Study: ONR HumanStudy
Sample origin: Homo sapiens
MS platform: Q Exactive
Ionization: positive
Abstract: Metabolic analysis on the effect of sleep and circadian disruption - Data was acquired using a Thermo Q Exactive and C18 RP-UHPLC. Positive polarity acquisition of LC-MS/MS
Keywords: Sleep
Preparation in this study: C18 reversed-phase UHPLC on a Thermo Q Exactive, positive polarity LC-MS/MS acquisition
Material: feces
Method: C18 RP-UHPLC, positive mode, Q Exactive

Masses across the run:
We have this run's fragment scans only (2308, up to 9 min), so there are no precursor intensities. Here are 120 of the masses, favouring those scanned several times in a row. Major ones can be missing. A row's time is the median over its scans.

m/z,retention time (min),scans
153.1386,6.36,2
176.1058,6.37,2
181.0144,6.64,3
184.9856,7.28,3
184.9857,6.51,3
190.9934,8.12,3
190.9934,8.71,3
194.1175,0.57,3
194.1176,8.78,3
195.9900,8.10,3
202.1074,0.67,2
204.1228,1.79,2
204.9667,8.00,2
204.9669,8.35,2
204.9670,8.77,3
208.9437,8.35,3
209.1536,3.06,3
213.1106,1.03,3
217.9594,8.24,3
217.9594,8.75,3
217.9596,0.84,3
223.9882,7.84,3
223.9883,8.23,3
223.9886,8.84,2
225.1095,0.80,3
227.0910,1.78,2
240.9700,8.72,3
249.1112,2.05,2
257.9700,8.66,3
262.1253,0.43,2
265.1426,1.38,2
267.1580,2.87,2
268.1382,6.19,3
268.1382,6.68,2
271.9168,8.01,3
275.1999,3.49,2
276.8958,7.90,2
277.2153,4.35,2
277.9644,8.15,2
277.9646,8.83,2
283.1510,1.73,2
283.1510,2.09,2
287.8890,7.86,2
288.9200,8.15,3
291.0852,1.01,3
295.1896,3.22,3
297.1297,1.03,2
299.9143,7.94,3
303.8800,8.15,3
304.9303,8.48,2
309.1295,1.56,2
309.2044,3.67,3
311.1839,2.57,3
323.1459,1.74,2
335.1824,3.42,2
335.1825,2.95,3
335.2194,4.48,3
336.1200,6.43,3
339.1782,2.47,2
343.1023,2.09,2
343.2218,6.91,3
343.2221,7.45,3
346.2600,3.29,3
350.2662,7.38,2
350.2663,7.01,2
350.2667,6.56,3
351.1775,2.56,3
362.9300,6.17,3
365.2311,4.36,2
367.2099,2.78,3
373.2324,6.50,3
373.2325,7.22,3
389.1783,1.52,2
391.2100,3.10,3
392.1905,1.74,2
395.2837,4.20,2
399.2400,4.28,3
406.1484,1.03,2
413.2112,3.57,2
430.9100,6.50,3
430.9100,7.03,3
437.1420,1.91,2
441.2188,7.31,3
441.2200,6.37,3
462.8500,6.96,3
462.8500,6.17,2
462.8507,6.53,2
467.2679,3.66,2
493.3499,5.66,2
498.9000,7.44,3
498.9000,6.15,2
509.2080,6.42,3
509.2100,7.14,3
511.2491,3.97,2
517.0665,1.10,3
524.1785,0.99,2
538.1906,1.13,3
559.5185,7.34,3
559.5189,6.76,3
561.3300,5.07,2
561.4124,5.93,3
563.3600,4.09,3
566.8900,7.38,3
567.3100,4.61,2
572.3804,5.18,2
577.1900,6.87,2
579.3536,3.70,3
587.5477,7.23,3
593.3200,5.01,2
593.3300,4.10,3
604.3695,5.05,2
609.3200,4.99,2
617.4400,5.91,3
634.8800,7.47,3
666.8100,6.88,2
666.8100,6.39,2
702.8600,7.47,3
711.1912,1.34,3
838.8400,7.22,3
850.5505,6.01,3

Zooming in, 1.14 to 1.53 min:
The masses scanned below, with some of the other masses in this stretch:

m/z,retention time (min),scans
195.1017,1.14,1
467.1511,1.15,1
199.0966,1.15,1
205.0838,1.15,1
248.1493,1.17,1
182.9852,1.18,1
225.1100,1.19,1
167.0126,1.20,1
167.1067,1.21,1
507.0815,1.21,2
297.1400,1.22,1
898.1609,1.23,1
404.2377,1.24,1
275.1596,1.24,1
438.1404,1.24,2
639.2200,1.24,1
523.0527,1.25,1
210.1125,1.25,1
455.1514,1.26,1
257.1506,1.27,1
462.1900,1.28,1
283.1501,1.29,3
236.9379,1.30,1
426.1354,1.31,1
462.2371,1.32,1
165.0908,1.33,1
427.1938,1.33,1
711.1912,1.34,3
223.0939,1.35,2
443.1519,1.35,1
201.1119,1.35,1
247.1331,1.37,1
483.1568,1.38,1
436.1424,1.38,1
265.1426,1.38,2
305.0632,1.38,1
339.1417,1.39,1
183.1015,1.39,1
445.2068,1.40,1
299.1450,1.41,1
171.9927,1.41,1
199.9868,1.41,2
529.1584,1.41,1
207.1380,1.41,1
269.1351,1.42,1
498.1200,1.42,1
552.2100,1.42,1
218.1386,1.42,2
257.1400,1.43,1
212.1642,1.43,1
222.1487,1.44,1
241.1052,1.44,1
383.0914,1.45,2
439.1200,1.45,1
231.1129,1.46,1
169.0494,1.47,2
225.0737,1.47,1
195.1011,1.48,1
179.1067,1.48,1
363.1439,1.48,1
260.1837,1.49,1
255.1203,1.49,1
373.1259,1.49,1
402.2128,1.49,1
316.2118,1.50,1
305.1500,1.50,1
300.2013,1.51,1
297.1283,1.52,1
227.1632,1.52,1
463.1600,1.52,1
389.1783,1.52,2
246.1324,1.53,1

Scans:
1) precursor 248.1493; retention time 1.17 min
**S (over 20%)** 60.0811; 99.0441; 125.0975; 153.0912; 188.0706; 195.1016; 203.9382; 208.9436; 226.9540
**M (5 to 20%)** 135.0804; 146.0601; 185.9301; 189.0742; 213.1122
Composition C11H22NO5+; not identified further. Some main peaks are unassigned, so the spectrum may be mixed.

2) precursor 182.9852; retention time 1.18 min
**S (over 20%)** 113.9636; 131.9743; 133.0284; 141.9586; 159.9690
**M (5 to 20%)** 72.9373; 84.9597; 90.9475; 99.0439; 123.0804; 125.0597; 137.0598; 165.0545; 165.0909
Reads as inorganic or metal-containing ion. Estimated probability 0.80.

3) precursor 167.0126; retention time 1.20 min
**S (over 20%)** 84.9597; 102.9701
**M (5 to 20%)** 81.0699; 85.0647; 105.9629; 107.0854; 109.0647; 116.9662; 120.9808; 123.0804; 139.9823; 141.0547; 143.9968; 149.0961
Reads as inorganic or metal-containing ion. A better scan would help confirm this. Estimated probability 0.78.

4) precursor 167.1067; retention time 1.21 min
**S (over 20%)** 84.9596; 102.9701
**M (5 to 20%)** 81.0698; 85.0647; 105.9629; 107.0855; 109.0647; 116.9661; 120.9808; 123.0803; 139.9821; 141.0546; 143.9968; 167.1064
C10H15O2+; most likely C10H14O2 as [M+H]+. No structure assigned. Some main peaks are unassigned, so the spectrum may be mixed.

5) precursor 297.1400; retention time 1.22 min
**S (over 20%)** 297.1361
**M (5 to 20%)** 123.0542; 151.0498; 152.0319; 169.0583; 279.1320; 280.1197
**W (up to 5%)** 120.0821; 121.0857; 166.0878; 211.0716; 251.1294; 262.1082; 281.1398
Low-mass fragments fit 121.0857 C5H13O3+. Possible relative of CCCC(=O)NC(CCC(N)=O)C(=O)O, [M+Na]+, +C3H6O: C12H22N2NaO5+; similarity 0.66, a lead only.

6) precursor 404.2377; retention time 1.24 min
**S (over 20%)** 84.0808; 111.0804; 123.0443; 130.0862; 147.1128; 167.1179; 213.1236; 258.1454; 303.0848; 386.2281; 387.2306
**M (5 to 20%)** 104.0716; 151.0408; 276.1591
Tentative composition C18H34N3O7+. Estimated probability 0.51.
Peak assignments: 84.0808 = C5H10N+; 104.0716 = C4H10NO2+; 111.0804 = C7H11O+; 123.0443 = C7H7O2+; 130.0862 = C6H12NO2+; 147.1128 = C6H15N2O2+; 167.1179 = C9H15N2O+; 213.1236 = C10H17N2O3+; 258.1454 = C11H20N3O4+; 276.1591 = C16H22NO3+; 386.2281 = C18H32N3O6+ (loss of H2O)

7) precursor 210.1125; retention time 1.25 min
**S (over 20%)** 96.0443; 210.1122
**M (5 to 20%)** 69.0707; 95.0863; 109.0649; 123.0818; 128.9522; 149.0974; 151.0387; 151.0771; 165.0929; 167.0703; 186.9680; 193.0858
C11H16NO3+; most likely C11H15NO3 as [M+H]+. No structure assigned. Estimated probability 0.79.
Peak assignments: 69.0707 = C5H9+; 95.0863 = C7H11+; 96.0443 = C5H6NO+; 109.0649 = C7H9O+; 151.0387 = C8H7O3+ (loss of C3H9N); 167.0703 = C9H11O3+ (loss of C2H5N); 193.0858 = C11H13O3+ (loss of NH3); 210.1122 = C11H16NO3+ precursor

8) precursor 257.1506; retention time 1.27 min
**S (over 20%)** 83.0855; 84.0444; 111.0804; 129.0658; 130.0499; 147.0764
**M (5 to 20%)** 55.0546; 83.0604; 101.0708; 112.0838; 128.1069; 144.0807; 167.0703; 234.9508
Composition C12H21N2O4+; not identified further. Estimated probability 1.00.
Peak assignments: 55.0546 = C4H7+; 83.0604 = C4H7N2+; 83.0855 = C6H11+; 84.0444 = C4H6NO+; 101.0708 = C4H9N2O+; 111.0804 = C7H11O+; 128.1069 = C7H14NO+; 129.0658 = C5H9N2O2+; 130.0499 = C5H8NO3+; 144.0807 = C10H10N+; 147.0764 = C5H11N2O3+; 167.0703 = C9H11O3+ (loss of C3H10N2O)

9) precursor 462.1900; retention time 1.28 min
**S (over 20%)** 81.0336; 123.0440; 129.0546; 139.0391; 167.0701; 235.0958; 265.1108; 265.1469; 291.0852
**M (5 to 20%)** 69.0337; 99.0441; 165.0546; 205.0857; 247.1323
Ranked ion formulas (unconfirmed): C19H32N3O8S+, score 0.16.

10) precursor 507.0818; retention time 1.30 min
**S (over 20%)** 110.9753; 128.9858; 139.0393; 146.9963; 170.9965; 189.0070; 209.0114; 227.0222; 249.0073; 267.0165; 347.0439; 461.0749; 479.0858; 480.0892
Reads as metal adduct ion. Estimated probability 0.75.

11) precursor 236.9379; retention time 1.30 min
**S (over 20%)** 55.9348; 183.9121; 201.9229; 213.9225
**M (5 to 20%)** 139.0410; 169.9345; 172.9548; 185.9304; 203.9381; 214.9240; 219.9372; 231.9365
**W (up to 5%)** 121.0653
Reads as inorganic or metal-containing ion. Estimated probability 0.80.

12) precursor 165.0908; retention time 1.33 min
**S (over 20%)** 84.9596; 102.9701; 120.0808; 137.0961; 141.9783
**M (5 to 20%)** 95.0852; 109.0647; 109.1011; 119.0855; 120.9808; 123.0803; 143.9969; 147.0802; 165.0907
Neutral losses: H2O to 147.0802, CO to 137.0961, CH2O2 to 119.0855. Low-mass fragments fit 120.0808 C8H10N+, 119.0855 C9H11+, 109.1011 C8H13+, 95.0852 C7H11+.

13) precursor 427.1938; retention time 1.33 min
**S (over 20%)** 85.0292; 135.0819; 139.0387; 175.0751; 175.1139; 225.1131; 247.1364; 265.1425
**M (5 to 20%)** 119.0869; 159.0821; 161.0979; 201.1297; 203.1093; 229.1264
Tentative composition C21H31O9+. This ion alone may not settle the call. Estimated probability 0.51.
Peak assignments: 85.0292 = C4H5O2+; 139.0387 = C7H7O3+; 175.0751 = C11H11O2+; 225.1131 = C12H17O4+; 265.1425 = C15H21O4+

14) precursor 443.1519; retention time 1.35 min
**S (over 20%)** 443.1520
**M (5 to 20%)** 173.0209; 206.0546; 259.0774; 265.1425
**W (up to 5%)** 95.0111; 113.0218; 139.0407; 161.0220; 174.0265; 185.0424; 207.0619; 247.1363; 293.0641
C18H28NaO11+; most likely C18H28O11 as [M+Na]+. No structure assigned. Estimated probability 0.96.
Peak assignments: 95.0111 = C3H4NaO2+; 113.0218 = C3H6NaO3+; 161.0220 = C9H5O3+; 173.0209 = C8H6NaO3+; 185.0424 = C6H10NaO5+; 206.0546 = C9H11NaO4+•; 207.0619 = C9H12NaO4+; 259.0774 = C9H16NaO7+; 293.0641 = C12H14NaO7+; 443.1520 = C18H28NaO11+ precursor

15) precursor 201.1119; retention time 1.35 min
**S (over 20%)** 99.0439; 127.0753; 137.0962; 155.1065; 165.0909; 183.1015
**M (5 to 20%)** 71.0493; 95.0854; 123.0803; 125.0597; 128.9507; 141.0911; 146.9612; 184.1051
Composition C10H17O4+; not identified further. Estimated probability 1.00.
Peak assignments: 71.0493 = C4H7O+; 95.0854 = C7H11+; 99.0439 = C5H7O2+; 125.0597 = C7H9O2+ (loss of C3H8O2); 127.0753 = C7H11O2+ (loss of C3H6O2); 137.0962 = C9H13O+ (loss of CH2O2 + H2O); 141.0911 = C8H13O2+ (loss of C2H4O2); 155.1065 = C9H15O2+ (loss of CH2O2); 165.0909 = C10H13O2+ (loss of 2 H2O); 183.1015 = C10H15O3+ (loss of H2O)

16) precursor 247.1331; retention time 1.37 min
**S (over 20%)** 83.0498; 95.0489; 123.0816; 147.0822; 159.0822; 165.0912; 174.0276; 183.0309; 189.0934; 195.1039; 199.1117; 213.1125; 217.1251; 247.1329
Composition C15H19O3+; not identified further. A better scan would help confirm this.

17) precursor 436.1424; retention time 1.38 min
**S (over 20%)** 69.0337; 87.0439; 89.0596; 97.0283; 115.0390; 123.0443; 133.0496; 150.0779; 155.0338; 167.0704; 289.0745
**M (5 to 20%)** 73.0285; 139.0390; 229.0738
C17H26NO12+; most likely C17H22O12 as [M+NH4]+. No structure assigned. A better scan would help confirm this. Estimated probability 0.70.
Peak assignments: 69.0337 = C4H5O+; 73.0285 = C3H5O2+; 87.0439 = C4H7O2+; 89.0596 = C4H9O2+; 97.0283 = C5H5O2+; 115.0390 = C5H7O3+; 123.0443 = C7H7O2+; 133.0496 = C5H9O4+; 139.0390 = C7H7O3+; 155.0338 = C7H7O4+; 167.0704 = C9H11O3+; 229.0738 = C13H11NO3+•; 289.0745 = C8H17O11+

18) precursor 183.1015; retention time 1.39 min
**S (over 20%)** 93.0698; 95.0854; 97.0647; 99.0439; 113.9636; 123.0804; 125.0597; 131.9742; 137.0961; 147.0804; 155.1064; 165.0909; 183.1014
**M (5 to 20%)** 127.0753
Composition C10H15O3+; not identified further. Possibly formed in the source. Estimated probability 1.00.
Peak assignments: 93.0698 = C7H9+ (loss of C3H6O3); 95.0854 = C7H11+ (loss of C3H4O3); 97.0647 = C6H9O+ (loss of C4H6O2); 99.0439 = C5H7O2+ (loss of C5H8O); 125.0597 = C7H9O2+ (loss of C3H6O); 127.0753 = C7H11O2+ (loss of C3H4O); 137.0961 = C9H13O+ (loss of CH2O2); 147.0804 = C10H11O+ (loss of 2 H2O); 155.1064 = C9H15O2+ (loss of CO); 165.0909 = C10H13O2+ (loss of H2O); 183.1014 = C10H15O3+ precursor

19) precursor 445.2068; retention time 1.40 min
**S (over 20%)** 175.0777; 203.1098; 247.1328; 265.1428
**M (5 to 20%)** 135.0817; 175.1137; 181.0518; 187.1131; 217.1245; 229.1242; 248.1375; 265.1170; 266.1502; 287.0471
C21H33O10+; most likely C21H32O10 as [M+H]+. No structure assigned. Estimated probability 0.91. Class: Prenol lipids. A better scan would help confirm this.
Peak assignments: 247.1328 = C15H19O3+; 265.1428 = C15H21O4+; 266.1502 = C15H22O4+•
Possible structures for C21H32O10 [M+H]+ (probability): dihydrophaseic acid 4-O-glucoside, CC(C=CC1(O)C2(C)COC1(C)CC(OC1OC(CO)C(O)C(O)C1O)C2)=CC(=O)O: 42%; CC1C2(OC3OC(CO)C(O)C(O)C3O)CC34CC(=O)OC3(CC(O)C4C)C1(C)CO2: 4%; something else: 54%

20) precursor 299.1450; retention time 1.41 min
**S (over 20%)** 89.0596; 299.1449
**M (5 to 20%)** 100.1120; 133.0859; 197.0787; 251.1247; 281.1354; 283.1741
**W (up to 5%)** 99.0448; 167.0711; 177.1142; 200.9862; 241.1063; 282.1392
C13H24NaO6+; most likely C13H24O6 as [M+Na]+. No structure assigned. Estimated probability 0.89.
Peak assignments: 89.0596 = C4H9O2+; 99.0448 = C5H7O2+; 133.0859 = C6H13O3+; 197.0787 = C8H14NaO4+; 251.1247 = C12H20NaO4+ (loss of CH4O2); 281.1354 = C13H22NaO5+ (loss of H2O); 299.1449 = C13H24NaO6+ precursor

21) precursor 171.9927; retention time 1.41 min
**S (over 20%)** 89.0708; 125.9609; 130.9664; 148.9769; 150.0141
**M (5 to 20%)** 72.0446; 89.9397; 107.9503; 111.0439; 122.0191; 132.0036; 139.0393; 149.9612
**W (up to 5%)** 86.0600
Reads as inorganic or metal-containing ion. Estimated probability 0.80.

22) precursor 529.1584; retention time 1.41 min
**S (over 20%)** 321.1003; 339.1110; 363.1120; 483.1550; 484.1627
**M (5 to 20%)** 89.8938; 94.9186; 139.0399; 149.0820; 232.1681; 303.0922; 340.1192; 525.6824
Neutral losses: CH2O2 to 483.1550. Ranked ion formulas (unconfirmed): C29H25N2O8+, score 0.23.

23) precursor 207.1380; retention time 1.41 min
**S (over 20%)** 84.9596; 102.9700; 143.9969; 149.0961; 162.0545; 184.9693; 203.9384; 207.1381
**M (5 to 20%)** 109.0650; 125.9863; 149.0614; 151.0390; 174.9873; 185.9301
Composition C13H19O2+; not identified further. A better scan would help confirm this. Some main peaks are unassigned, so the spectrum may be mixed.

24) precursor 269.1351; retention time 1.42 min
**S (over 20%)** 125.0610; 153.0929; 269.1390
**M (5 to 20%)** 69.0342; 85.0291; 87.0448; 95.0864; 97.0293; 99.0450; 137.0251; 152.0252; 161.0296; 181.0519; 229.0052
Low-mass fragments fit 99.0450 C5H7O2+, 95.0864 C7H11+, 87.0448 C4H7O2+, 85.0291 C4H5O2+, 69.0342 C4H5O+.

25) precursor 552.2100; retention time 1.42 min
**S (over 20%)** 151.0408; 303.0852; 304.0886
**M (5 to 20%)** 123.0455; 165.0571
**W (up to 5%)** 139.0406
Tentative composition C26H34NO12+. Estimated probability 0.83.
Peak assignments: 303.0852 = C16H15O6+

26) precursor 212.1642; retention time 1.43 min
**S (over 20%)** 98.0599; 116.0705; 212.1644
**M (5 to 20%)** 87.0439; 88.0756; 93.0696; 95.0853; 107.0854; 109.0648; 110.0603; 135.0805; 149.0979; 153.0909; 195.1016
C12H22NO2+; most likely C12H21NO2 as [M+H]+. No structure assigned. Estimated probability 0.80.
Peak assignments: 87.0439 = C4H7O2+; 88.0756 = C4H10NO+; 93.0696 = C7H9+; 95.0853 = C7H11+; 98.0599 = C5H8NO+; 107.0854 = C8H11+; 109.0648 = C7H9O+; 110.0603 = C6H8NO+; 116.0705 = C5H10NO2+ (loss of C7H12); 135.0805 = C9H11O+; 153.0909 = C9H13O2+ (loss of C3H9N); 212.1644 = C12H22NO2+ precursor

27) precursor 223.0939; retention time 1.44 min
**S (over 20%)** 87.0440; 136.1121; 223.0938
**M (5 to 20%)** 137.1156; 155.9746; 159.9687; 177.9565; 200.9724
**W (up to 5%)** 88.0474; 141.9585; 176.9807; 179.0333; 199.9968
C10H16NaO4+; most likely C10H16O4 as [M+Na]+. No structure assigned.

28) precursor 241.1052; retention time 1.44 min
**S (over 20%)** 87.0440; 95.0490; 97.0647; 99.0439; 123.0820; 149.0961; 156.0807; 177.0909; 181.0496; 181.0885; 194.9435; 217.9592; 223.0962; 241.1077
Tentative composition C12H17O5+.

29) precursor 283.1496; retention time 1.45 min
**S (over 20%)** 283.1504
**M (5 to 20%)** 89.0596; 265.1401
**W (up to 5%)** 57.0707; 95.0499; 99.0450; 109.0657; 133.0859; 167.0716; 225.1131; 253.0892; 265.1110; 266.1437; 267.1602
Tentative composition C13H24NaO5+. Estimated probability 0.87.
Peak assignments: 57.0707 = C4H9+; 89.0596 = C4H9O2+; 95.0499 = C6H7O+; 99.0450 = C5H7O2+; 109.0657 = C7H9O+; 133.0859 = C6H13O3+; 265.1401 = C13H22NaO4+ (loss of H2O); 283.1504 = C13H24NaO5+ precursor

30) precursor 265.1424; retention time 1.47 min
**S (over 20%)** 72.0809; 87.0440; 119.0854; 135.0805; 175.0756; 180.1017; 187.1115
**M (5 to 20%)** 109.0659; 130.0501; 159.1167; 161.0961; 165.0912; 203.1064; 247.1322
Tentative composition C15H21O4+. Estimated probability 0.79.
Peak assignments: 87.0440 = C4H7O2+; 119.0854 = C9H11+; 135.0805 = C9H11O+; 159.1167 = C12H15+; 161.0961 = C11H13O+; 165.0912 = C10H13O2+; 175.0756 = C11H11O2+ (loss of C4H10O2); 187.1115 = C13H15O+ (loss of C2H6O3); 203.1064 = C13H15O2+ (loss of C2H6O2); 247.1322 = C15H19O3+ (loss of H2O)

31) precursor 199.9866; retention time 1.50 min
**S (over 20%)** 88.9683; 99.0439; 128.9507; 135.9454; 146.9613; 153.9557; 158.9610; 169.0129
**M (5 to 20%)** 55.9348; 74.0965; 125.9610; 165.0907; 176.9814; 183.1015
Reads as metal adduct ion. Estimated probability 0.62.

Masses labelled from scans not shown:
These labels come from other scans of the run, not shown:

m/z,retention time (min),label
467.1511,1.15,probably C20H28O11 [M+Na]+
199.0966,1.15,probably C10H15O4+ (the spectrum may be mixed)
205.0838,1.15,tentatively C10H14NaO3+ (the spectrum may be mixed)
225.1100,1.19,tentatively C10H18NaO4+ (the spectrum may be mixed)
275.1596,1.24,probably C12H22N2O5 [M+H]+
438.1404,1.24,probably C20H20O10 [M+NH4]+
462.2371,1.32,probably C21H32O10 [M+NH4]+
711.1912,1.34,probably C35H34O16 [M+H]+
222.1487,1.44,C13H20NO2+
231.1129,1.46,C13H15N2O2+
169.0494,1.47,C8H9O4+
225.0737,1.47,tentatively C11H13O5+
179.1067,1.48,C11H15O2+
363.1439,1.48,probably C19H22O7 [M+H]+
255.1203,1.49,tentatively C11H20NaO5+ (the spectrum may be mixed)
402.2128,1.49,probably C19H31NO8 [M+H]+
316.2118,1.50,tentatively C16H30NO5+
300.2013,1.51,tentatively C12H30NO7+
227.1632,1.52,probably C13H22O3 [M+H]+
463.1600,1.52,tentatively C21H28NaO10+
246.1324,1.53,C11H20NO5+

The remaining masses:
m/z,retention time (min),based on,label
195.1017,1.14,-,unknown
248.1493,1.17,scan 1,probably C11H22NO5+ (the spectrum may be mixed)
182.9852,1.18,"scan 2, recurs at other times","probably an inorganic or metal-containing ion (perhaps background, or a peak's tail)"
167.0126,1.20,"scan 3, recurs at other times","probably an inorganic or metal-containing ion (perhaps background, or a peak's tail)"
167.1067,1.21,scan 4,probably C10H14O2 [M+H]+ (the spectrum may be mixed)
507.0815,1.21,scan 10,probably a metal adduct ion
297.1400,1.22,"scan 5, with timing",probably [M+Na]+ of the molecule that gives 275.1596 (C12H22N2O5)
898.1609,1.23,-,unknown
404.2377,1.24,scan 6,tentatively C18H34N3O7+
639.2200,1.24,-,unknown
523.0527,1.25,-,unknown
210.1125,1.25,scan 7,probably C11H15NO3 [M+H]+
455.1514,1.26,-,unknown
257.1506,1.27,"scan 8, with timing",probably [M+H-H2O]+ of the molecule that gives 275.1596 (C12H22N2O5)
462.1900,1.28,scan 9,unknown
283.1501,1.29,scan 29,tentatively C13H24NaO5+
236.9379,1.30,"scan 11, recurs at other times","probably an inorganic or metal-containing ion (perhaps background, or a peak's tail)"
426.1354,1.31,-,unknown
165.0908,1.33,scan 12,unknown
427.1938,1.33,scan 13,tentatively C21H31O9+
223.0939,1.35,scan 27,probably C10H16O4 [M+Na]+
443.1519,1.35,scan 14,probably C18H28O11 [M+Na]+
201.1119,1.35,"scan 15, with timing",probably [M+H]+ of the molecule that gives 223.0939 (C10H16O4)
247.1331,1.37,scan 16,probably C15H19O3+
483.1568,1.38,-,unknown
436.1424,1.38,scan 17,probably C17H22O12 [M+NH4]+
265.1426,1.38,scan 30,tentatively C15H21O4+
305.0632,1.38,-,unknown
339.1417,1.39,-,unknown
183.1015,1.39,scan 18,C10H15O3+
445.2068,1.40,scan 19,probably C21H32O10 [M+H]+
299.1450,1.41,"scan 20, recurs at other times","probably C13H24O6 [M+Na]+ (perhaps background, or a peak's tail)"
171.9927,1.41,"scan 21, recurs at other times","probably an inorganic or metal-containing ion (perhaps background, or a peak's tail)"
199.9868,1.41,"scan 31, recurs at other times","probably a metal adduct ion (perhaps background, or a peak's tail)"
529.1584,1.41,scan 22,unknown
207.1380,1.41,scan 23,probably C13H19O2+ (the spectrum may be mixed)
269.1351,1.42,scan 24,unknown
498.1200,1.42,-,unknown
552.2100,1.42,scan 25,tentatively C26H34NO12+
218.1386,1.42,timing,probably [M+NH4]+ of the molecule that gives 223.0939 (C10H16O4)
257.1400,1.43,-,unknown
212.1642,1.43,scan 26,probably C12H21NO2 [M+H]+
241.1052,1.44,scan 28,tentatively C12H17O5+
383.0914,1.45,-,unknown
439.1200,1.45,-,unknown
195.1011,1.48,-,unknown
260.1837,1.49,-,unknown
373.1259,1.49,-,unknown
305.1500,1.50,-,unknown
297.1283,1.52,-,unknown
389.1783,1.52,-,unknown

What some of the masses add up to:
- At 1.24 min, 3 masses probably come from one molecule, C12H22N2O5: 275.1596 [M+H]+, 297.1400 [M+Na]+ and 257.1506 [M+H-H2O]+.
- At 1.35 min, 3 masses probably come from one molecule, C10H16O4: 223.0939 [M+Na]+, 201.1119 [M+H]+ and 218.1386 [M+NH4]+.